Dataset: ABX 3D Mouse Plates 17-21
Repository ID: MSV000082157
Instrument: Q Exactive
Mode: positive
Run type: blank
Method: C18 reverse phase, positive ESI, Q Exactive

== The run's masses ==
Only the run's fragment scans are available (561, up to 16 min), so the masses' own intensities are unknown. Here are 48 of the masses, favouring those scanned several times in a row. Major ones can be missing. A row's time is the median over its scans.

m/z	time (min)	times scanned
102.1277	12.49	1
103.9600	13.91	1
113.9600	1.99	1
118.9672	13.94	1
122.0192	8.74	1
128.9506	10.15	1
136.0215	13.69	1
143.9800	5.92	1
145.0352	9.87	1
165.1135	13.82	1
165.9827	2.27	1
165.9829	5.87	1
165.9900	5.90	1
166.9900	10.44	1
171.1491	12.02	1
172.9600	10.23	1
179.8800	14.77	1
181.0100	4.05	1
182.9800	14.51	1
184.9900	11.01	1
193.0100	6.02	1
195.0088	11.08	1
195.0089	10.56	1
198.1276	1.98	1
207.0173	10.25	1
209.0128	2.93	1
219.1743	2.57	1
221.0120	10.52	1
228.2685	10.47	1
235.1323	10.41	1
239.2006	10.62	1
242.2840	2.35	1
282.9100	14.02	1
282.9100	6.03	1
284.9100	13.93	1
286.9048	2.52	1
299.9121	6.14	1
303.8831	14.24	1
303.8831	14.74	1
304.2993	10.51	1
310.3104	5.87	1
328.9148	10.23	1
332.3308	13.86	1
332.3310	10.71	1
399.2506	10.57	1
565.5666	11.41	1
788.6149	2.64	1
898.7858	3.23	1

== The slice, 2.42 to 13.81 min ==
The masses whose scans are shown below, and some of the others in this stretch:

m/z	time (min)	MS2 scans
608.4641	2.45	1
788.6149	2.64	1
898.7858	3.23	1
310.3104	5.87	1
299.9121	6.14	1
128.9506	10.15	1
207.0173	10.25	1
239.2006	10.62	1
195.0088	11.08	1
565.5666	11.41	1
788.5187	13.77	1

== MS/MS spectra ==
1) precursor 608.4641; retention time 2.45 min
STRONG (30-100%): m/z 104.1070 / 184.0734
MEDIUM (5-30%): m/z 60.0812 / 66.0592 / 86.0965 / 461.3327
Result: Lipid: LPC 24:0 (C32H66NO7P, [M+H]+).

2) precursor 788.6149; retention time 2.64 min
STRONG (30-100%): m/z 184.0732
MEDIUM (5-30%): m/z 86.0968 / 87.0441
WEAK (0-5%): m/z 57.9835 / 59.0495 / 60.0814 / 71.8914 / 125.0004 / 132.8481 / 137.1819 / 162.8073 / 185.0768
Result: PC 36:1, C44H86NO8P, [M+H]+; phosphatidylcholine by its class-specific fragments.

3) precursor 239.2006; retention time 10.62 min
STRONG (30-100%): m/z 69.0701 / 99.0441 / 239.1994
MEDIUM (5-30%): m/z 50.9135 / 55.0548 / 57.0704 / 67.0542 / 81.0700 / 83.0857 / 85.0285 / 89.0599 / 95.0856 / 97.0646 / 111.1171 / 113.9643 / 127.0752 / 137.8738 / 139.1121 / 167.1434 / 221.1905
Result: The ion is C15H27O2+.

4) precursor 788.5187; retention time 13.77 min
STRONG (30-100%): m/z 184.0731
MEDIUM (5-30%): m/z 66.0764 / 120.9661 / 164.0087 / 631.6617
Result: Formula only (level 4): ion C45H75NO8P+; adduct uncertain.

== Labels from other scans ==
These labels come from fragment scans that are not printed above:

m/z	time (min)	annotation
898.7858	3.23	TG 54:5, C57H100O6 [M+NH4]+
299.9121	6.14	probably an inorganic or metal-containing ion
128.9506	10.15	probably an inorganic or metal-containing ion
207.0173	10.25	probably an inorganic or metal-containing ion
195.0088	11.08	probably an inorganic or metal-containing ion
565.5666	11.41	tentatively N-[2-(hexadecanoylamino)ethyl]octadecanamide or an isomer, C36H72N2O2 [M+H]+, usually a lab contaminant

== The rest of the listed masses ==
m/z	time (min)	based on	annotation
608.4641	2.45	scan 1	LPC 24:0, C32H66NO7P [M+H]+
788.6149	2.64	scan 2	PC 36:1, C44H86NO8P [M+H]+
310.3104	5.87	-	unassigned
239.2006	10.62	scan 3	C15H27O2+
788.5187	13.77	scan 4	C45H75NO8P+